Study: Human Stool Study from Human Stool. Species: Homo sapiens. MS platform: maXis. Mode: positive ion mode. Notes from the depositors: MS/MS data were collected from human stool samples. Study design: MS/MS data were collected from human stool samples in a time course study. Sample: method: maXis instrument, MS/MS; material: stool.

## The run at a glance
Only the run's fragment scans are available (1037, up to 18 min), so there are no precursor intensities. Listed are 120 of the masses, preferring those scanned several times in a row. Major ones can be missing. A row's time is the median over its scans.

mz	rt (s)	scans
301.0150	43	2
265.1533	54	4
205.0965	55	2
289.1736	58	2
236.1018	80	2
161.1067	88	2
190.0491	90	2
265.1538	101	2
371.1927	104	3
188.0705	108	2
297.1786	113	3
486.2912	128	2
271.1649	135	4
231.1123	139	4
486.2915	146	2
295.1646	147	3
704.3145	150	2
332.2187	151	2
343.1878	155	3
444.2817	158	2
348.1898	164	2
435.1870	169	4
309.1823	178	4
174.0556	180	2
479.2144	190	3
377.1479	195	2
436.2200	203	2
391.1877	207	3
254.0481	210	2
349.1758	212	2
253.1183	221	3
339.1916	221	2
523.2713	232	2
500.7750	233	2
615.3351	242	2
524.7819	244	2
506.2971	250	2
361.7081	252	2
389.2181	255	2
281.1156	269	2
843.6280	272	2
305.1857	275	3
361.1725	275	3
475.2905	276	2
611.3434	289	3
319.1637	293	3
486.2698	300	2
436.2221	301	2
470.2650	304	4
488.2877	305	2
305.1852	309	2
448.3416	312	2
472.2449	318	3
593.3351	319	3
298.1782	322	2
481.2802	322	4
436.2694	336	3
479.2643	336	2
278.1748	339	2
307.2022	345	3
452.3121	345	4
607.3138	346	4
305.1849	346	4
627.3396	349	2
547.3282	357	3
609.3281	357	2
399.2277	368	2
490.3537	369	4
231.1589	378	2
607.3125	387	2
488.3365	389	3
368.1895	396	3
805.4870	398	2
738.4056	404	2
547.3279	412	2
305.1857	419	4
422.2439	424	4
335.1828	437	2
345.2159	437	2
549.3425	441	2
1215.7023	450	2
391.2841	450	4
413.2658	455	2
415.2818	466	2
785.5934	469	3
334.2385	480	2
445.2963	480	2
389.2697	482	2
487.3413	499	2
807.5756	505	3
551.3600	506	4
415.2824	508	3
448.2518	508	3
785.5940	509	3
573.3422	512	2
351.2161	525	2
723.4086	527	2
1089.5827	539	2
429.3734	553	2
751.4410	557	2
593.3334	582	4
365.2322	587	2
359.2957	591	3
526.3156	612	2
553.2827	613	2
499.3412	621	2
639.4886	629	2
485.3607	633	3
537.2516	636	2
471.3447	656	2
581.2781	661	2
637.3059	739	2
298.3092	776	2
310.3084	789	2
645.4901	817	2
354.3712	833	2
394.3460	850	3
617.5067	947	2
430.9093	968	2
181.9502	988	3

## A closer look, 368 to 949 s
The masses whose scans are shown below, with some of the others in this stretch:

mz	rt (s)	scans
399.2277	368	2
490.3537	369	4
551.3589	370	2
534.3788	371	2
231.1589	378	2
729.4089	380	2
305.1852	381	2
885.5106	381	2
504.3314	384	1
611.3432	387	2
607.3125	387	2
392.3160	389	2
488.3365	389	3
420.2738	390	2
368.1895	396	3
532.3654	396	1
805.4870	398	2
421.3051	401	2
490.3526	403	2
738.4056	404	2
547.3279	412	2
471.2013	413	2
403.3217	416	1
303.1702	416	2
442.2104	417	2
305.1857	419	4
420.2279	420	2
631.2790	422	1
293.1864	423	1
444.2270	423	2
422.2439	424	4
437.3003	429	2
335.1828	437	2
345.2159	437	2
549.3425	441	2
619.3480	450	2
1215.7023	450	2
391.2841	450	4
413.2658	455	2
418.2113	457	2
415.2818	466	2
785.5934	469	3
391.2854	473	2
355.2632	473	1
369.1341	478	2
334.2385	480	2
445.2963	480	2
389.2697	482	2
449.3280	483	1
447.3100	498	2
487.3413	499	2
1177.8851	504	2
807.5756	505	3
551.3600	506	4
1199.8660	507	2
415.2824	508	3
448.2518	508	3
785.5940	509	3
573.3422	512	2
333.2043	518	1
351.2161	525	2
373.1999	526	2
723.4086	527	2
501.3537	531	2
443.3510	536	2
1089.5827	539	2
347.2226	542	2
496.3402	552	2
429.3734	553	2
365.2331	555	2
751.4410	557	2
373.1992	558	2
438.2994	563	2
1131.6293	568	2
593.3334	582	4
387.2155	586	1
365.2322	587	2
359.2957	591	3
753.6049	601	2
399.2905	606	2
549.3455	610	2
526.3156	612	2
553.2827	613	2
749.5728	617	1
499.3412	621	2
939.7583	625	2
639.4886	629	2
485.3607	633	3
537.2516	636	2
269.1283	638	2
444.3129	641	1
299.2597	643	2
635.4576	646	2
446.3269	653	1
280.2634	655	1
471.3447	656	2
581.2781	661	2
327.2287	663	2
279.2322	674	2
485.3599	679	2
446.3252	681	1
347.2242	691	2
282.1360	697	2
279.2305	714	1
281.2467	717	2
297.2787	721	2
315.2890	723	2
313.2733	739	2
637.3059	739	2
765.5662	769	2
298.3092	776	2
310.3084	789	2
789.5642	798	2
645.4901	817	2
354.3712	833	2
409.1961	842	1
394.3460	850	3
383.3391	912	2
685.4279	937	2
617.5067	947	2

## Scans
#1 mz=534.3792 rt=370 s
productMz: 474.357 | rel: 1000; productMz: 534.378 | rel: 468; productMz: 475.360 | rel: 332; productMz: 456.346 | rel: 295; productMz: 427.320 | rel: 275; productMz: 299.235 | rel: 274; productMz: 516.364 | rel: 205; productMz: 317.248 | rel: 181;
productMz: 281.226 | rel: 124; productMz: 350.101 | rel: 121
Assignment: Ion C31H52NO6+, likely [M+H]+ of C31H51NO6; structure open.
Peaks: 281.226: C21H29+; 299.235: C21H31O+; 317.248: C21H33O2+; 427.320: C28H43O3+; 456.346: C29H46NO3+ (C2H6O3 lost); 474.357: C29H48NO4+ (C2H4O2 lost); 516.364: C31H50NO5+ (H2O lost); 534.378: C31H52NO6+ precursor

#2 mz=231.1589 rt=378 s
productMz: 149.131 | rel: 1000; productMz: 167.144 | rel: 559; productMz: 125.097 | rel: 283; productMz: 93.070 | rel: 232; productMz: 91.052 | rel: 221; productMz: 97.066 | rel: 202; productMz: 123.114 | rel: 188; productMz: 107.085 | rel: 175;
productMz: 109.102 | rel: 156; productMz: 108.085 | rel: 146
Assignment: Ion C12H23O4+, likely [M+H]+ of C12H22O4; structure open.
Structure candidates for C12H22O4 [M+H]+, most likely first: Dodecanedioic acid, O=C(O)CCCCCCCCCCC(=O)O (20%); none of these (80%)
Peaks: 93.070: C7H9+; 97.066: C6H9O+; 107.085: C8H11+; 109.102: C8H13+; 125.097: C8H13O+; 149.131: C11H17+; 167.144: C11H19O+ (CH2O2 + H2O lost)

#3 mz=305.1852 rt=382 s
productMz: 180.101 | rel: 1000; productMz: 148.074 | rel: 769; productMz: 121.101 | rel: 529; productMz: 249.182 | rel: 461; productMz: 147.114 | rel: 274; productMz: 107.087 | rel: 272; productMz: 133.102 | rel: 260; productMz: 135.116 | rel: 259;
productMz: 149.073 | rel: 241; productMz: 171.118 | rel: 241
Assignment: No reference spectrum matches. Candidate ion formulas, none certain: C17H25N2O3+, score 0.36. Small ions: 107.087 C8H11+.

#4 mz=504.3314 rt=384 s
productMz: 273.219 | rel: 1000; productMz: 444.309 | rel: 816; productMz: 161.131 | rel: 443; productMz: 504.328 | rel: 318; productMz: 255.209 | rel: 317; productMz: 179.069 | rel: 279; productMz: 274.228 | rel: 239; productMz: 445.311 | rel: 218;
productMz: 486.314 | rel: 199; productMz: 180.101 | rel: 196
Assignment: Ion C29H46NO6+, likely [M+H]+ of C29H45NO6; structure open. Class: Steroids and steroid derivatives.
Structure candidates for C29H45NO6 [M+H]+, most likely first: CC(=O)OC1CC(C(=O)O)CNC12OC1CC3C4CCC5CC(O)CCC5(C)C4CCC3(C)C1C2C (in silico) (11%); none of these (89%)
Peaks: 161.131: C12H17+; 179.069: C10H11O3+; 180.101: C10H14NO2+; 255.209: C19H27+; 273.219: C19H29O+; 444.309: C27H42NO4+ (C2H4O2 lost); 504.328: C29H46NO6+ precursor

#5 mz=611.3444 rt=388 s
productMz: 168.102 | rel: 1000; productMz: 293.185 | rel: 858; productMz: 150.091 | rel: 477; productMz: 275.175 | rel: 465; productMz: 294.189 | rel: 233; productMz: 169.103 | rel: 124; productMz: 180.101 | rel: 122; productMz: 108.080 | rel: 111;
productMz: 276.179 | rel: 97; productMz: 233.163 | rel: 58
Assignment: Best ion formula, uncertain: C33H47N4O7+. Class: Tetrapyrroles and derivatives.
Peaks: 108.080: C7H10N+; 150.091: C9H12NO+; 168.102: C9H14NO2+; 180.101: C10H14NO2+; 233.163: C14H21N2O+; 275.175: C16H23N2O2+; 293.185: C16H25N2O3+

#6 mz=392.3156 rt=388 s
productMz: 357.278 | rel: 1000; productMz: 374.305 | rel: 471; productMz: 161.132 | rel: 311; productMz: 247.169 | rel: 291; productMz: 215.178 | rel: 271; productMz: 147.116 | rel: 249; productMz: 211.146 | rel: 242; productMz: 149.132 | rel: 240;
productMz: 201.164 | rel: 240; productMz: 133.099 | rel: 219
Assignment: Ion C24H42NO3+, likely [M+H]+ of C24H41NO3; structure open. Class: Steroids and steroid derivatives.
Structure candidates for C24H41NO3 [M+H]+, most likely first: CC(CCC(=O)O)C1CCC2C3CCC4CC(N)CCC4(C)C3CC(O)C12C (6%); CC(CCC(=O)O)C1CCC2C3C(O)CC4CC(N)CCC4(C)C3CCC12C (5%); none of these (89%)
Peaks: 133.099: C10H13+; 147.116: C11H15+; 149.132: C11H17+; 161.132: C12H17+; 201.164: C15H21+; 211.146: C16H19+; 215.178: C16H23+; 247.169: C16H23O2+; 357.278: C24H37O2+ (H2O + NH3 lost); 374.305: C24H40NO2+ (H2O lost)

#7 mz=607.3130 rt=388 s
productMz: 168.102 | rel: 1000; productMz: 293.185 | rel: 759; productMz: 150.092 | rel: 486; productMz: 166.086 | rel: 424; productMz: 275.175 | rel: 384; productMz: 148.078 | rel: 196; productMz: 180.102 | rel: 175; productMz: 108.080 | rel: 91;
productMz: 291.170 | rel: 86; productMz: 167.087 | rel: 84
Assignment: Ion C33H43N4O7+, likely [M+H]+ of C33H42N4O7; structure open.
Peaks: 108.080: C7H10N+; 150.092: C9H12NO+; 166.086: C9H12NO2+; 168.102: C9H14NO2+; 180.102: C10H14NO2+; 275.175: C16H23N2O2+; 291.170: C16H23N2O3+; 293.185: C16H25N2O3+

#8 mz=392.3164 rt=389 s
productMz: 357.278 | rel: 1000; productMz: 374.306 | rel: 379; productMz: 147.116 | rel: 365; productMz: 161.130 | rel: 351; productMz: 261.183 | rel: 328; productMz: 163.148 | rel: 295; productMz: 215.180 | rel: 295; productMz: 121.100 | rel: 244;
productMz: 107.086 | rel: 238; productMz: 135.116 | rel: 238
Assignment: Composition C24H42NO3+; not identified further. This scan alone may not settle the call.
Structure candidates, most likely first: CC(CCC(=O)O)C1CCC2C3C(=O)CC4CCCCC4(C)C3CCC12C as [M+NH4]+ (6%); CC(CCC(=O)O)C1CCC2C3CCC4CC(N)CCC4(C)C3CC(O)C12C as [M+H]+ (5%); none of these (89%)
Peaks: 107.086: C8H11+; 121.100: C9H13+; 135.116: C10H15+; 147.116: C11H15+; 163.148: C12H19+; 215.180: C16H23+; 261.183: C17H25O2+; 357.278: C24H37O2+ (H2O + NH3 lost); 374.306: C24H40NO2+ (H2O lost)

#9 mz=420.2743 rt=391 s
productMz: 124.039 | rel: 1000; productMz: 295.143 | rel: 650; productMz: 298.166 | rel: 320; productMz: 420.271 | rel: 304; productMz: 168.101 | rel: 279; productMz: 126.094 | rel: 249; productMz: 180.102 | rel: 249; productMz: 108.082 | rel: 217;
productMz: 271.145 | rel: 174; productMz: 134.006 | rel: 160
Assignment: Best ion formula, uncertain: C24H38NO5+. This scan alone may not settle the call.
Peaks: 108.082: C7H10N+; 124.039: C6H6NO2+; 134.006: C3H4NO5+; 168.101: C9H14NO2+; 180.102: C10H14NO2+; 298.166: C15H24NO5+; 420.271: C24H38NO5+ precursor

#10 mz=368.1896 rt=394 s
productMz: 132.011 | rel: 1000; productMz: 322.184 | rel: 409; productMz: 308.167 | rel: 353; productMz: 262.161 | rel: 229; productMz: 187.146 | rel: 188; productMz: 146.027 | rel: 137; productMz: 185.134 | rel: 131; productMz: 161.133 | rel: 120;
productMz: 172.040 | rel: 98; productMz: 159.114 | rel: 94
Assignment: Ion C19H30NO4S+, likely [M+H]+ of C19H29NO4S; structure open. This scan alone may not settle the call.
Peaks: 132.011: C4H6NO2S+; 146.027: C5H8NO2S+; 161.133: C12H17+; 172.040: C10H6NO2+; 185.134: C11H21S+; 187.146: C14H19+; 308.167: C17H26NO2S+ (C2H4O2 lost); 322.184: C18H28NO2S+ (CH2O2 lost)

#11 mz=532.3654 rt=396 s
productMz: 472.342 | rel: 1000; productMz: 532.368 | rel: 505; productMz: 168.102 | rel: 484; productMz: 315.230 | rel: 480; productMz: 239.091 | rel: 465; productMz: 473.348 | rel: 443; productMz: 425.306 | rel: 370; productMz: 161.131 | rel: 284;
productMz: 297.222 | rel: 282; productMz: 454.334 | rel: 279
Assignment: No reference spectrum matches. Candidate ion formulas, none certain: C31H50NO6+, score 0.89. Assuming C31H50NO6+: fragments: 472.342 C29H46NO4+, 454.334 C29H44NO3+, 425.306 C28H41O3+, 315.230 C21H31O2+, 297.222 C21H29O+, 239.091 C12H15O5+, 168.102 C9H14NO2+, 161.131 C12H17+. Losses from the precursor: C2H4O2 to 472.342.

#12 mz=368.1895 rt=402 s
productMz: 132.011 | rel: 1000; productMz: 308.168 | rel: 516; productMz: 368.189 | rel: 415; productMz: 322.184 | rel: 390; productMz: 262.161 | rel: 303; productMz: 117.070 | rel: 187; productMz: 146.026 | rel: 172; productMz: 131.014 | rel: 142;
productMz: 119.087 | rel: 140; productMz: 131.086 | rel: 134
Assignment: Ion C19H30NO4S+, likely [M+H]+ of C19H29NO4S; structure open.
Peaks: 117.070: C9H9+; 119.087: C9H11+; 131.086: C10H11+; 132.011: C4H6NO2S+; 146.026: C5H8NO2S+; 308.168: C17H26NO2S+ (C2H4O2 lost); 322.184: C18H28NO2S+ (CH2O2 lost); 368.189: C19H30NO4S+ precursor

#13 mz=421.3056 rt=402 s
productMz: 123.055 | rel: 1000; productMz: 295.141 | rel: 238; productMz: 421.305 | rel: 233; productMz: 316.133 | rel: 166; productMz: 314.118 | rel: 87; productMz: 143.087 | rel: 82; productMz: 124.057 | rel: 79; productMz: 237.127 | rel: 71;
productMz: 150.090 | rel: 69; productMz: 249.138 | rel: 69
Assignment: Best ion formula, uncertain: C27H42NaO2+. This ion alone may not settle the call. Much of the strong signal is not assigned to this ion.

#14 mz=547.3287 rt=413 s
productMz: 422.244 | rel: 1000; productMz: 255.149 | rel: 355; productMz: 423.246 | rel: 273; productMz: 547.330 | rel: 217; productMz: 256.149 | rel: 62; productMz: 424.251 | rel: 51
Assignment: Ion C32H43N4O4+, likely [M+H]+ of C32H42N4O4; structure open. Class: Tetrapyrroles and derivatives.
Peaks: 255.149: C16H19N2O+; 547.330: C32H43N4O4+ precursor

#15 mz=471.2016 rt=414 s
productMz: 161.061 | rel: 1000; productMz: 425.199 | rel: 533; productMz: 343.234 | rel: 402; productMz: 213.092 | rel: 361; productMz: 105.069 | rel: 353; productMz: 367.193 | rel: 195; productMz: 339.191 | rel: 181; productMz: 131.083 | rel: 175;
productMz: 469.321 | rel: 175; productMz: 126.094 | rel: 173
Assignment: Tentatively Limonin, CC1(C)OC2CC(=O)OCC23C1CC(=O)C1(C)C3CCC2(C)C(c3ccoc3)OC(=O)C3OC321 (C26H30O8, [M+H]+). Class: Steroids and steroid derivatives.
Structure candidates for C26H30O8 [M+H]+, most likely first: Limonin, CC1(C)OC2CC(=O)OCC23C1CC(=O)C1(C)C3CCC2(C)C(c3ccoc3)OC(=O)C3OC321 (56%); CC1(C)OC2CC(=O)OCC23C1CC(=O)C1(C)C3CCC2(C)C(c3ccco3)OC(=O)C3OC321 (4%); none of these (40%)
Peaks: 105.069: C8H9+; 161.061: C10H9O2+; 213.092: C14H13O2+; 367.193: C23H27O4+; 425.199: C25H29O6+ (CH2O2 lost)

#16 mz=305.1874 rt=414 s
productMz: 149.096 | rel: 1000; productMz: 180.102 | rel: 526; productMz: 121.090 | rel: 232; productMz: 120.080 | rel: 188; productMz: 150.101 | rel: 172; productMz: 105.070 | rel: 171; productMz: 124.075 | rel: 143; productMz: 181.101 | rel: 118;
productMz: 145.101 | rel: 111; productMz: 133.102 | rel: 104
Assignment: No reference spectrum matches. Candidate ion formulas, none certain: C17H25N2O3+, score 0.20.

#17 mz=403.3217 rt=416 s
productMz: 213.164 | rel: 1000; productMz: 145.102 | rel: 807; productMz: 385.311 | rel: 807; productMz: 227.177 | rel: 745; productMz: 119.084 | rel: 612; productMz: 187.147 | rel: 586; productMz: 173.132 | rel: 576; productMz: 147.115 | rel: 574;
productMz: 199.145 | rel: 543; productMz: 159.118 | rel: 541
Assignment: Composition C26H43O3+; not identified further. Class: Steroids and steroid derivatives.
Peaks: 119.084: C9H11+; 145.102: C11H13+; 147.115: C11H15+; 159.118: C12H15+; 173.132: C13H17+; 187.147: C14H19+; 213.164: C16H21+; 227.177: C17H23+; 385.311: C26H41O2+ (H2O lost)

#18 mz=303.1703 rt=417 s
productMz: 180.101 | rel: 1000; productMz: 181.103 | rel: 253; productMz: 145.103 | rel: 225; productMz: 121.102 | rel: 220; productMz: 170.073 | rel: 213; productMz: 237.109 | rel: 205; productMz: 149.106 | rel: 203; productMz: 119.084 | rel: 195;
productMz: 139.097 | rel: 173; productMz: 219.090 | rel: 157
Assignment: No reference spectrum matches. Candidate ion formulas, none certain: C17H23N2O3+, score 0.35. Small ions: 121.102 C9H13+.

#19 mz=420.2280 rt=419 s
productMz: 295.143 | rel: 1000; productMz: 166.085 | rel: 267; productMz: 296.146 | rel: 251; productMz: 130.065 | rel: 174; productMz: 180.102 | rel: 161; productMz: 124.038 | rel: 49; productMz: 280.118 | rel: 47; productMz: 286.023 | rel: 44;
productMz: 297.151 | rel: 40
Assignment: Best ion formula, uncertain: C25H30N3O3+.
Peaks: 124.038: C6H6NO2+; 130.065: C9H8N+; 166.085: C9H12NO2+; 180.102: C10H14NO2+; 295.143: C18H19N2O2+

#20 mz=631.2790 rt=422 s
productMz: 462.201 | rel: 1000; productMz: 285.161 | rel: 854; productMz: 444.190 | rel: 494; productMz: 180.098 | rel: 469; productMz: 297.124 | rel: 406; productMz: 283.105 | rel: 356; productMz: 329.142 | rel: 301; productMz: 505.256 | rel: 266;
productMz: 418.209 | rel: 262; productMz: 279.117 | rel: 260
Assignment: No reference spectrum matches. Candidate ion formulas, none certain: C39H39N2O6+, score 0.14.

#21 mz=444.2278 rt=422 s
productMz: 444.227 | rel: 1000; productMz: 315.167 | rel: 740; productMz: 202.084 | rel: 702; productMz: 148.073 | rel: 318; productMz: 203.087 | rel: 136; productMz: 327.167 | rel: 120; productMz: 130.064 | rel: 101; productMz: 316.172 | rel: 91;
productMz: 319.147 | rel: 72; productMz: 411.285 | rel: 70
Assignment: Best ion formula, uncertain: C25H31N3NaO3+.

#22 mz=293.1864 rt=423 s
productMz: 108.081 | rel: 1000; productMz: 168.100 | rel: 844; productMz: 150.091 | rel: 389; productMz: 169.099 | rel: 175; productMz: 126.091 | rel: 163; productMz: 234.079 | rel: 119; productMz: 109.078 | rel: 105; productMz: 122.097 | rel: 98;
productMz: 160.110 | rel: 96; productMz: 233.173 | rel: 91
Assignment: Best ion formula, uncertain: C16H25N2O3+.
Peaks: 108.081: C7H10N+; 122.097: C8H12N+; 126.091: C7H12NO+; 150.091: C9H12NO+; 168.100: C9H14NO2+; 169.099: C13H13+

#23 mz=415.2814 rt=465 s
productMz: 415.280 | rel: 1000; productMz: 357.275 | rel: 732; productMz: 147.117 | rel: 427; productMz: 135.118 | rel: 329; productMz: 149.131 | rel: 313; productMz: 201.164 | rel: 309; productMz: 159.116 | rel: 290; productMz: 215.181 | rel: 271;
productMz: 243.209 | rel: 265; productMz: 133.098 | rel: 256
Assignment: [M+Na]+ of C24H40O4. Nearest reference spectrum ChenoDeoxyCholic acid, CC(CCC(=O)O)C1CCC2C3C(O)CC4CC(O)CCC4(C)C3CCC12C; the fit is partial, so an isomer is as likely. The isomer Isodeoxycholic acid (CC(CCC(=O)O)C1CCC2C3C(O)CC4CCCCC4(C)C3CC(O)C12C) fits about as well. Compound class: Lipids and lipid-like molecules > Steroids and steroid derivatives.
Peaks: 135.118: C10H15+; 147.117: C11H15+; 159.116: C12H15+; 201.164: C15H21+; 215.181: C16H23+; 415.280: C24H40NaO4+ precursor

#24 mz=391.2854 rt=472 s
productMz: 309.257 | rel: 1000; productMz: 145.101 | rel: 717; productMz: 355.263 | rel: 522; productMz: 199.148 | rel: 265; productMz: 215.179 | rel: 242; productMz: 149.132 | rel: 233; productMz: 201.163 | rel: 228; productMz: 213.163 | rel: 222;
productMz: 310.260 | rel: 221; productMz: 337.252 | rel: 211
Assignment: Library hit: 12-Ketolithocholic acid; C24H38O4; [M+H]+; CC(CCC(=O)O)C1CCC2C3CCC4CC(O)CCC4(C)C3CC(=O)C12C. Class: Steroids and steroid derivatives.
Peaks: 145.101: C11H13+; 149.132: C11H17+; 199.148: C15H19+; 201.163: C15H21+; 213.163: C16H21+; 215.179: C16H23+; 309.257: C23H33+; 337.252: C24H33O+ (3 H2O lost); 355.263: C24H35O2+ (2 H2O lost)

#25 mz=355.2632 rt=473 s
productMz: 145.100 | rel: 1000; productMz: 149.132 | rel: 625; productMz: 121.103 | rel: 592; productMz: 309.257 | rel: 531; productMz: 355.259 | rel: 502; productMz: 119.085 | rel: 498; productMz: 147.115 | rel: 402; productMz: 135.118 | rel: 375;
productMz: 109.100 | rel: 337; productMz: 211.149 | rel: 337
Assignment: Comes out with scan 24, and together they fit one molecule, C24H38O4, as [M+H]+ there and [M+H-2H2O]+ here. That would make the ion C24H35O2+.
Peaks: 109.100: C8H13+; 119.085: C9H11+; 135.118: C10H15+; 145.100: C11H13+; 147.115: C11H15+; 149.132: C11H17+; 211.149: C16H19+; 309.257: C23H33+ (CH2O2 lost); 355.259: C24H35O2+ precursor

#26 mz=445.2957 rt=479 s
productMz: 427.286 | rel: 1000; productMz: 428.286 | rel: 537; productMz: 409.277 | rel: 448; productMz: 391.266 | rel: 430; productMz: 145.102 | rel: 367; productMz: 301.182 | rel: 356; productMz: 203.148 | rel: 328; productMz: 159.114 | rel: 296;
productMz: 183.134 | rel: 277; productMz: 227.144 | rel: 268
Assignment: Composition C27H41O5+; not identified further.
Structure candidates for C27H40O5 [M+H]+, most likely first: Nummularogenin, CC1CCC2(OC1)OC1CC3C4CCC5CC(O)C(=O)CC5(C)C4CC(=O)C3(C)C1C2C (14%); Kammogenin, CC1CCC2(OC1)OC1CC3C4CC=C5CC(O)C(O)CC5(C)C4CC(=O)C3(C)C1C2C (10%); CC1CCC2(OC1)OC1CC3C4CCC5CC(O)(O)CCC5(C)C4=CC(=O)C3(C)C1C2C (4%); none of these (72%)
Peaks: 145.102: C11H13+; 227.144: C16H19O+; 301.182: C19H25O3+; 391.266: C27H35O2+ (3 H2O lost); 409.277: C27H37O3+ (2 H2O lost); 427.286: C27H39O4+ (H2O lost)

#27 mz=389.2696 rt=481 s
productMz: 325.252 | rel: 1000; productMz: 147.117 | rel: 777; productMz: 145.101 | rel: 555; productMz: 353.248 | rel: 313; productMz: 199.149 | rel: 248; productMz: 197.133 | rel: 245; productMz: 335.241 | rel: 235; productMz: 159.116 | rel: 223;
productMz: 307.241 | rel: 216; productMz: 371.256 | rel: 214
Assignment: Composition C24H37O4+; not identified further. Class: Steroids and steroid derivatives.
Peaks: 145.101: C11H13+; 147.117: C11H15+; 159.116: C12H15+; 197.133: C15H17+; 199.149: C15H19+; 307.241: C23H31+; 325.252: C23H33O+ (CH2O2 + H2O lost); 353.248: C24H33O2+ (2 H2O lost); 371.256: C24H35O3+ (H2O lost)

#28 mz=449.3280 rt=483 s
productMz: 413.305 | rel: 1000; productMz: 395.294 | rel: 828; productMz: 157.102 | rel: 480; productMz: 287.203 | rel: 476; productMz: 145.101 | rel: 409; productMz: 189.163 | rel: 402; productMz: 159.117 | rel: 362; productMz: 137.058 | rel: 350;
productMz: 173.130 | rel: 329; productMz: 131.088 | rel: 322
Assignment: Best ion formula, uncertain: C27H45O5+. Class: Steroids and steroid derivatives.
Peaks: 137.058: C8H9O2+; 145.101: C11H13+; 157.102: C12H13+; 159.117: C12H15+; 189.163: C14H21+; 287.203: C19H27O2+; 395.294: C27H39O2+ (3 H2O lost); 413.305: C27H41O3+ (2 H2O lost)

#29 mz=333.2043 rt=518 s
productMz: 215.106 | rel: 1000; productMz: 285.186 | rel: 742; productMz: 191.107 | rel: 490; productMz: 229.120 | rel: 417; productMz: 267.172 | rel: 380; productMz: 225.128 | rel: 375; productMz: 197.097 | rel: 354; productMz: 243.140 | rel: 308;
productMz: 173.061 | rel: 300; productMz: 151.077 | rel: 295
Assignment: Ion C20H29O4+, likely [M+H]+ of C20H28O4; structure open.
Peaks: 173.061: C11H9O2+; 191.107: C12H15O2+; 215.106: C14H15O2+; 229.120: C15H17O2+; 243.140: C16H19O2+ (C4H10O2 lost); 267.172: C19H23O+; 285.186: C19H25O2+ (CH4O2 lost)

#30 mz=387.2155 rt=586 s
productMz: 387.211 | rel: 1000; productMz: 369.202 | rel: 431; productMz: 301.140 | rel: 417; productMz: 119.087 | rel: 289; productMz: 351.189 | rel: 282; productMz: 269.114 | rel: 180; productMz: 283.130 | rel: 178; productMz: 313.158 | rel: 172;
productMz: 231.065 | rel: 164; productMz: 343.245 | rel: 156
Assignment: Composition C21H32NaO5+; not identified further. This ion alone may not settle the call.

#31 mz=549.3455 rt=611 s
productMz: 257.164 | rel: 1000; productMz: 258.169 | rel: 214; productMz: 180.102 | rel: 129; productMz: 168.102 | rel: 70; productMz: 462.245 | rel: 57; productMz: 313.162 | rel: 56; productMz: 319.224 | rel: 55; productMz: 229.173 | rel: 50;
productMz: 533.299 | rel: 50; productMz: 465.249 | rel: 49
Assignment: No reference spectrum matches. Candidate ion formulas, none certain: C29H49N4O4S+, score 0.10.

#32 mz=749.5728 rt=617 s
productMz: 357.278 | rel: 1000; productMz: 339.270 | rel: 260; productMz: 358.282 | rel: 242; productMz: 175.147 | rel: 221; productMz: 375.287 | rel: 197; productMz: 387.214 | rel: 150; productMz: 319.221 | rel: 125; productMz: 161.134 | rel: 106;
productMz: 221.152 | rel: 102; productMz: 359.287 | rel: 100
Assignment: Best ion formula, uncertain: C48H77O6+. This scan alone may not settle the call.
Peaks: 161.134: C12H17+; 175.147: C13H19+; 221.152: C14H21O2+; 339.270: C24H35O+; 357.278: C24H37O2+; 375.287: C24H39O3+

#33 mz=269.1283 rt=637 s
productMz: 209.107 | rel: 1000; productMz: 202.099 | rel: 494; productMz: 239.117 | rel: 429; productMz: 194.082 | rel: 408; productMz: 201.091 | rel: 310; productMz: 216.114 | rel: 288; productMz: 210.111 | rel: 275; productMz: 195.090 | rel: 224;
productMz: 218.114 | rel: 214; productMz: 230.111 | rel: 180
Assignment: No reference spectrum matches. Candidate ion formulas, none certain: C16H17N2O2+, score 0.74. If right, neutral C16H16N2O2, [M+H]+. Assuming C16H17N2O2+: peaks explained: 239.117 C15H15N2O+, 209.107 C14H13N2+, 201.091 C13H13O2+, 195.090 C13H11N2+. Losses from the precursor: CH2O to 239.117, C2H4O2 to 209.107.

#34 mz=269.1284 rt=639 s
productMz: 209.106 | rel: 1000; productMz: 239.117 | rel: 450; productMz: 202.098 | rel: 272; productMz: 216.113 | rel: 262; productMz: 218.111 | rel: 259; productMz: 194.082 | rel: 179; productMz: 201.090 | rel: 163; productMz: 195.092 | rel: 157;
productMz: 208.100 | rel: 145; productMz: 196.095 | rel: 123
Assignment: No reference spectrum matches. Candidate ion formulas, none certain: C16H17N2O2+, score 0.73. If right, neutral C16H16N2O2, [M+H]+. Assuming C16H17N2O2+: assigned ions: 239.117 C15H15N2O+, 209.106 C14H13N2+, 201.090 C13H13O2+, 195.092 C13H11N2+. Losses from the precursor: CH2O to 239.117, C2H4O2 to 209.106.

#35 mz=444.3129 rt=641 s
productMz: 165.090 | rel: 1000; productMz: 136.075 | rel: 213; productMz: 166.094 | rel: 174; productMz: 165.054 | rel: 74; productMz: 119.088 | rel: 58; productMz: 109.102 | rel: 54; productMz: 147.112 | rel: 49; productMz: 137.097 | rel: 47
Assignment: Tentatively the lipid FA 18:2 amide of tyrosine (C27H41NO4, [M+H]+).
Peaks: 109.102: C8H13+; 136.075: C8H10NO+; 137.097: C9H13O+; 165.054: C9H9O3+; 165.090: C10H13O2+

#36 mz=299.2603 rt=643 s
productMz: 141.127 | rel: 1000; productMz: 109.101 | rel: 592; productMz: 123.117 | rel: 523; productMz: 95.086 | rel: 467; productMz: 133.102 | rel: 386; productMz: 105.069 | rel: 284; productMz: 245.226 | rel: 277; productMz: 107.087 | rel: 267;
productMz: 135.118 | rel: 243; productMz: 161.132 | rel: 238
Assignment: Tentatively 10-Oxooctadecanoic acid, CCCCCCCCC(=O)CCCCCCCCC(=O)O (C18H34O3, [M+H]+). Class: Fatty Acyls.
Structure candidates for C18H34O3 [M+H]+, most likely first: 10-Oxooctadecanoic acid, CCCCCCCCC(=O)CCCCCCCCC(=O)O (63%); FA 18:1+1O, CCCCCCCCC1OC1CCCCCCCC(=O)O (4%); none of these (33%)
Peaks: 95.086: C7H11+; 105.069: C8H9+; 107.087: C8H11+; 109.101: C8H13+; 123.117: C9H15+; 133.102: C10H13+; 135.118: C10H15+; 141.127: C9H17O+; 161.132: C12H17+; 245.226: C18H29+ (3 H2O lost)

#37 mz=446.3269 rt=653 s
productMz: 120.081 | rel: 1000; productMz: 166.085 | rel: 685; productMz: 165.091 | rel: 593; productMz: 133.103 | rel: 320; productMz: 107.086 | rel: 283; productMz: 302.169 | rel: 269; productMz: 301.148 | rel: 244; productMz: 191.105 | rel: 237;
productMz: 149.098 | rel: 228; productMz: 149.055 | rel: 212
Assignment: Best ion formula, uncertain: C27H44NO4+. Much of the strong signal is not assigned to this ion.

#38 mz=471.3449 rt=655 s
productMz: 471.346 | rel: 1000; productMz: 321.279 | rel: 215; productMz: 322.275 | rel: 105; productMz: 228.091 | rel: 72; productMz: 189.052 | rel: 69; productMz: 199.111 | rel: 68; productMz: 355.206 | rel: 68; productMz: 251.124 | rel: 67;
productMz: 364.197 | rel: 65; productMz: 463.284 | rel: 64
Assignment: Best ion formula, uncertain: C30H47O4+. This scan alone may not settle the call.

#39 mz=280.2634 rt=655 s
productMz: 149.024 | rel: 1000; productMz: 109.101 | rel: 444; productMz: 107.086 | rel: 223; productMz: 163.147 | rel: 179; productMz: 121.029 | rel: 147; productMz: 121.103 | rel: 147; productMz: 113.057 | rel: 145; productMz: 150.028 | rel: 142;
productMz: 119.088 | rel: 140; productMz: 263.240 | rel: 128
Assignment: Best ion formula, uncertain: C18H34NO+. Much of the strong signal is not assigned to this ion.

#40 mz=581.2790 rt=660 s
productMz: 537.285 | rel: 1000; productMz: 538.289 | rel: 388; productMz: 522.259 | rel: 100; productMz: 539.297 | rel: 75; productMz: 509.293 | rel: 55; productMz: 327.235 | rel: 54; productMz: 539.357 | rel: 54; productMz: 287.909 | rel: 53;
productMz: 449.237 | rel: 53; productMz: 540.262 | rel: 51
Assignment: Best ion formula, uncertain: C34H37N4O5+. This scan alone may not settle the call.
Structure candidates for C34H36N4O5 [M+H]+, most likely first: C=Cc1c2[nH]c(c1C)C=C1NC(=C3c4[nH]c(c(C)c4C(=O)C3C(=O)O)C=c3[nH]c(c(C)c3CC)=C2)C(CCC(=O)O)C1C (28%); C=Cc1c(C)c2cc3nc(c(CC(=O)O)c4[nH]c(cc5nc(cc1[nH]2)C(C)=C5CC)c(C)c4C(=O)O)C(CCC=O)C3C (5%); CCC1=C(C)c2cc3nc(cc4[nH]c(c5c6[nH]c(cc1n2)c(C)c6C(=O)OC5=O)C(CCC(=O)O)C4C)C(C)=C3C(C)C (5%); none of these (62%)
Peaks: 449.237: C29H29N4O+; 509.293: C32H37N4O2+ (C2O3 lost); 537.285: C33H37N4O3+ (CO2 lost)

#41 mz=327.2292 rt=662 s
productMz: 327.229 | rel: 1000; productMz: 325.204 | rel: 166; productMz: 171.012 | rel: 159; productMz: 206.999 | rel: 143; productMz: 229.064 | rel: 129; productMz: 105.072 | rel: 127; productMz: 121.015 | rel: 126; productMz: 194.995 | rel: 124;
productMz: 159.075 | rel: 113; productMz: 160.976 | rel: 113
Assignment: Composition C20H32NaO2+; not identified further. This ion alone may not settle the call. Much of the strong signal is not assigned to this ion.

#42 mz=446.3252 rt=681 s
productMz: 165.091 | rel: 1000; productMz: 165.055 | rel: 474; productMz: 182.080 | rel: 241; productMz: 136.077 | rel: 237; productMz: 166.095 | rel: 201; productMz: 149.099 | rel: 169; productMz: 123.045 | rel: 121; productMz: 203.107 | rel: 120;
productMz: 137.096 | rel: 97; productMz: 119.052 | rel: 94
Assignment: Best ion formula, uncertain: C27H44NO4+. Class: Carboxylic acids and derivatives.
Peaks: 123.045: C7H7O2+; 136.077: C8H10NO+; 137.096: C9H13O+; 165.055: C9H9O3+; 165.091: C10H13O2+; 182.080: C9H12NO3+; 203.107: C13H15O2+

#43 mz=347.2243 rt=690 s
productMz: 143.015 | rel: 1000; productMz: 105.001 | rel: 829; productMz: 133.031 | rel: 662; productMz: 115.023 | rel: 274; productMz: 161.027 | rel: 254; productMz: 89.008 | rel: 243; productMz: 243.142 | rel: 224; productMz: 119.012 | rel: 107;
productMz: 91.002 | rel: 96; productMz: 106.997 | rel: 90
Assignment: Best ion formula, uncertain: C18H35O4S+.
Peaks: 91.002: C2H3O4+; 105.001: C3H5O2S+; 115.023: C5H7OS+; 133.031: C5H9O2S+; 143.015: C6H7O2S+; 161.027: C6H9O3S+; 243.142: C13H23O2S+

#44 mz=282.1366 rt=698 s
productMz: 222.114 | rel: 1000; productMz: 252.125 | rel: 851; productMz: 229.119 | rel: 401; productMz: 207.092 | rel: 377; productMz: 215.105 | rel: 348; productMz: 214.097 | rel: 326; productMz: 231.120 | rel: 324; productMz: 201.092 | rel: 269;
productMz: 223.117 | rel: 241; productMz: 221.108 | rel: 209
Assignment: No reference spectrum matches. No confident formula. Losses from the precursor: CH2O to 252.125, C2H4O2 to 222.114.

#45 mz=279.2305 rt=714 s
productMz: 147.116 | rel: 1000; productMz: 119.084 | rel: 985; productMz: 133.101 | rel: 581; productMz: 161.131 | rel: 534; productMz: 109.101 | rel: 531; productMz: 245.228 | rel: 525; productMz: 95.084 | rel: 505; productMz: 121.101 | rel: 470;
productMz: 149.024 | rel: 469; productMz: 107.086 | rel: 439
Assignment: Composition C18H31O2+; not identified further.
Peaks: 95.084: C7H11+; 107.086: C8H11+; 109.101: C8H13+; 119.084: C9H11+; 121.101: C9H13+; 133.101: C10H13+; 147.116: C11H15+; 161.131: C12H17+

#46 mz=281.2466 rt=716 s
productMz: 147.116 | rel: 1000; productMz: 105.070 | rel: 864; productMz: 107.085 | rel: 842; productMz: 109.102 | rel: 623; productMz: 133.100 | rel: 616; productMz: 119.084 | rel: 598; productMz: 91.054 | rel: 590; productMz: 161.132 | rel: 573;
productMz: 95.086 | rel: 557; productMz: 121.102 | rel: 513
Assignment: C18H32O2, [M+H]+: FA 18:2 or an isomer (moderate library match). Compound class: fatty acid.
Peaks: 91.054: C7H7+; 95.086: C7H11+; 105.070: C8H9+; 107.085: C8H11+; 109.102: C8H13+; 119.084: C9H11+; 121.102: C9H13+; 133.100: C10H13+; 147.116: C11H15+

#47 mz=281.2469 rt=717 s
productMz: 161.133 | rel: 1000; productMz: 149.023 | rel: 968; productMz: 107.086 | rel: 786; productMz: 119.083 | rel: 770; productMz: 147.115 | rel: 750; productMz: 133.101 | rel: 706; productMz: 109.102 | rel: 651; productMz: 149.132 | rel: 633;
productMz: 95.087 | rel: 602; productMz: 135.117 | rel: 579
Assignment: Composition C18H33O2+; not identified further. Class: Fatty Acyls.
Peaks: 95.087: C7H11+; 107.086: C8H11+; 109.102: C8H13+; 133.101: C10H13+; 135.117: C10H15+; 147.115: C11H15+; 149.132: C11H17+

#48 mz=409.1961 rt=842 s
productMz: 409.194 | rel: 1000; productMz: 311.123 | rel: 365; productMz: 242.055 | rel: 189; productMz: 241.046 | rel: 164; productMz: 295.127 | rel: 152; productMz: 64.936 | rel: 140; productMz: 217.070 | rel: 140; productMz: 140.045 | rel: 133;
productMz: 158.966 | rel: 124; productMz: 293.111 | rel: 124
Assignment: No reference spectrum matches. No confident formula.

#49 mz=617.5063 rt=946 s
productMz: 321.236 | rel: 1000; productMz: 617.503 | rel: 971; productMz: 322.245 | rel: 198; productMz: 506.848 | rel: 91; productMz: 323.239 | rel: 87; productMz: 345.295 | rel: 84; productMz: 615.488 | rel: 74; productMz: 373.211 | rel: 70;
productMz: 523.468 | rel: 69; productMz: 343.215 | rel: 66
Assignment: Ion C37H70NaO5+, likely [M+Na]+ of C37H70O5; structure open. This scan alone may not settle the call.
Peaks: 321.236: C18H34NaO3+; 345.295: C20H41O4+; 617.503: C37H70NaO5+ precursor

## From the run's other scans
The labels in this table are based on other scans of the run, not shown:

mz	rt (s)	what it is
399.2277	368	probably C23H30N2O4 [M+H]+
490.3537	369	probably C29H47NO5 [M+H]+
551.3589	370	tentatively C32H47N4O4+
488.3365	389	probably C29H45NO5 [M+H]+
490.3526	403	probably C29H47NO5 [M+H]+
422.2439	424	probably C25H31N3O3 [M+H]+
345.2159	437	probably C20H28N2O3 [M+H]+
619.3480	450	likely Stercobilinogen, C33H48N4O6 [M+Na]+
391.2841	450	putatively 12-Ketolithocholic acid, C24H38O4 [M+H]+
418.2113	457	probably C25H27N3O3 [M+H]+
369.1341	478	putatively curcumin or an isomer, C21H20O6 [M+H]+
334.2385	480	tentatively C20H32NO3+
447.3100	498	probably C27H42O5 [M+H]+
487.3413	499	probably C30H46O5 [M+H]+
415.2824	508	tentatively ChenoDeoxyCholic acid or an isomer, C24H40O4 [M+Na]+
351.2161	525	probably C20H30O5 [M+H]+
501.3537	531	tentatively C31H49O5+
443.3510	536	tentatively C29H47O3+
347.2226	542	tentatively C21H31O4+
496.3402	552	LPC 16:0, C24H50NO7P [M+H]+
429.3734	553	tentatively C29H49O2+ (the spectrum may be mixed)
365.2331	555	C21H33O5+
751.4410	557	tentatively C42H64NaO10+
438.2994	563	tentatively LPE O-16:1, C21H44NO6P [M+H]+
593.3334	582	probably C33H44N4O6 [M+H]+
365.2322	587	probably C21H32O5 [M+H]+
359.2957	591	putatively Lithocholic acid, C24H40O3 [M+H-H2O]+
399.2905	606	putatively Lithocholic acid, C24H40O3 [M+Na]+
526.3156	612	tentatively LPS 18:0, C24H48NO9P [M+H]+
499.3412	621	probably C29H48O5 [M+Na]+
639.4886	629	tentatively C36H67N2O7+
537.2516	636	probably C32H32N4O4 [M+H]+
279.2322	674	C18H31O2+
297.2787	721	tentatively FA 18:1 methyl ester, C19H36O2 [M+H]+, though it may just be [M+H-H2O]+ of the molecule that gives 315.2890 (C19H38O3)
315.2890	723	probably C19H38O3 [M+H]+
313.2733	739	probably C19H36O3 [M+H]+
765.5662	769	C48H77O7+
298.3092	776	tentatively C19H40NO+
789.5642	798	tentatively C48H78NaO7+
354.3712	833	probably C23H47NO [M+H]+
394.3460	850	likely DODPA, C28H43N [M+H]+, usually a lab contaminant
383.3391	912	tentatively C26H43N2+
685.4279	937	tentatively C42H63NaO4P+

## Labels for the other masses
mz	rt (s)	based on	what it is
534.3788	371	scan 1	probably C31H51NO6 [M+H]+
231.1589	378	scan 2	probably C12H22O4 [M+H]+
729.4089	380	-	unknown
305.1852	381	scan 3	unknown
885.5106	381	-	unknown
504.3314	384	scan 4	probably C29H45NO6 [M+H]+
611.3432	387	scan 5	tentatively C33H47N4O7+
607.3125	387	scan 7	probably C33H42N4O7 [M+H]+
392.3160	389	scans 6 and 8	probably C24H41NO3 [M+H]+
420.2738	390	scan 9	tentatively C24H38NO5+
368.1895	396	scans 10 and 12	probably C19H29NO4S [M+H]+
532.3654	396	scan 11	unknown
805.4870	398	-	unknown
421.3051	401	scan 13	tentatively C27H42NaO2+ (the spectrum may be mixed)
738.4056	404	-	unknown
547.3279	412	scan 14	probably C32H42N4O4 [M+H]+
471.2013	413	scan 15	tentatively Limonin, C26H30O8 [M+H]+
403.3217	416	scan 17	C26H43O3+
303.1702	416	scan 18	unknown
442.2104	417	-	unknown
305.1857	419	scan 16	unknown
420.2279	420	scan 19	tentatively C25H30N3O3+
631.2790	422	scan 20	unknown
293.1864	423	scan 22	tentatively C16H25N2O3+
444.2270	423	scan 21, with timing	probably [M+Na]+ of the molecule that gives 422.2439 (C25H31N3O3)
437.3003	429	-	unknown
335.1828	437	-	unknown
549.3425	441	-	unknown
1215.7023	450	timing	probably [2M+Na]+ of the molecule that gives 619.3480 (likely Stercobilinogen)
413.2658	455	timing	probably [M+Na]+ of the molecule that gives 391.2841 (putatively 12-Ketolithocholic acid)
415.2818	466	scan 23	tentatively ChenoDeoxyCholic acid or an isomer, C24H40O4 [M+Na]+
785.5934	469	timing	probably [2M+H]+ of the molecule that gives 415.2818 (tentatively ChenoDeoxyCholic acid or an isomer)
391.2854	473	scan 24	putatively 12-Ketolithocholic acid, C24H38O4 [M+H]+
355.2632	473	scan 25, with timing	probably [M+H-2H2O]+ of the molecule that gives 391.2854 (putatively 12-Ketolithocholic acid)
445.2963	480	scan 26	C27H41O5+
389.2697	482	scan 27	C24H37O4+
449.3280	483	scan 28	tentatively C27H45O5+
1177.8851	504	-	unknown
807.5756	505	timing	probably [2M+Na]+ of the molecule that gives 415.2824 (tentatively ChenoDeoxyCholic acid or an isomer)
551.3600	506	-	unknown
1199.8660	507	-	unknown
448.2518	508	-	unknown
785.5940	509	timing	probably [2M+H]+ of the molecule that gives 415.2824 (tentatively ChenoDeoxyCholic acid or an isomer)
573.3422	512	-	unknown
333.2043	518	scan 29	probably C20H28O4 [M+H]+
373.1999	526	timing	probably [M+Na]+ of the molecule that gives 351.2161 (C20H30O5)
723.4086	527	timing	probably [2M+Na]+ of the molecule that gives 351.2161 (C20H30O5)
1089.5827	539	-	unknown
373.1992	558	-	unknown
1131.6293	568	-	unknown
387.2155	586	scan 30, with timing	probably [M+Na]+ of the molecule that gives 365.2322 (C21H32O5)
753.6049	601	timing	probably [2M+H]+ of the molecule that gives 399.2905 (putatively Lithocholic acid)
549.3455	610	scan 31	unknown
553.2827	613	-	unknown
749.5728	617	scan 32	tentatively C48H77O6+
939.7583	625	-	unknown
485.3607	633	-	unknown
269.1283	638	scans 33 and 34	unknown
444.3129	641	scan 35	tentatively FA 18:2 amide of tyrosine, C27H41NO4 [M+H]+
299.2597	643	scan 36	tentatively 10-Oxooctadecanoic acid, C18H34O3 [M+H]+
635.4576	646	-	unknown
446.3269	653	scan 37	tentatively C27H44NO4+ (the spectrum may be mixed)
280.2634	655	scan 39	tentatively C18H34NO+ (the spectrum may be mixed)
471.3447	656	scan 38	tentatively C30H47O4+
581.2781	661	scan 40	tentatively C34H37N4O5+
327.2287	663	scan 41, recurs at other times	probably C20H32NaO2+ (the spectrum may be mixed) (perhaps background, or a peak's tail)
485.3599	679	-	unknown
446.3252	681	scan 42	tentatively C27H44NO4+
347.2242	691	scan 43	tentatively C18H35O4S+
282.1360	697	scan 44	unknown
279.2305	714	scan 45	C18H31O2+
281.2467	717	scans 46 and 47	tentatively FA 18:2 or an isomer, C18H32O2 [M+H]+
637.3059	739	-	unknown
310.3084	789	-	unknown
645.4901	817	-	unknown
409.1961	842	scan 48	unknown
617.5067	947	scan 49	probably C37H70O5 [M+Na]+

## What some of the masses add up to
- At 424 s, 2 masses probably come from one molecule, C25H31N3O3: 422.2439 [M+H]+ and 444.2270 [M+Na]+.
- At 450 s, 2 masses probably come from one molecule, likely Stercobilinogen (C33H48N4O6): 619.3480 [M+Na]+ and 1215.7023 [2M+Na]+.
- At 450 s, 2 masses probably come from one molecule, putatively 12-Ketolithocholic acid (C24H38O4): 391.2841 [M+H]+ and 413.2658 [M+Na]+.
- At 466 s, 2 masses probably come from one molecule, tentatively ChenoDeoxyCholic acid or an isomer (C24H40O4): 415.2818 [M+Na]+ and 785.5934 [2M+H]+.
- At 473 s, 2 masses probably come from one molecule, putatively 12-Ketolithocholic acid (C24H38O4): 391.2854 [M+H]+ and 355.2632 [M+H-2H2O]+.
- At 508 s, 3 masses probably come from one molecule, tentatively ChenoDeoxyCholic acid or an isomer (C24H40O4): 415.2824 [M+Na]+, 785.5940 [2M+H]+ and 807.5756 [2M+Na]+.
- At 525 s, 3 masses probably come from one molecule, C20H30O5: 351.2161 [M+H]+, 373.1999 [M+Na]+ and 723.4086 [2M+Na]+.
- At 587 s, 2 masses probably come from one molecule, C21H32O5: 365.2322 [M+H]+ and 387.2155 [M+Na]+.
- At 606 s, 2 masses probably come from one molecule, putatively Lithocholic acid (C24H40O3): 399.2905 [M+Na]+ and 753.6049 [2M+H]+.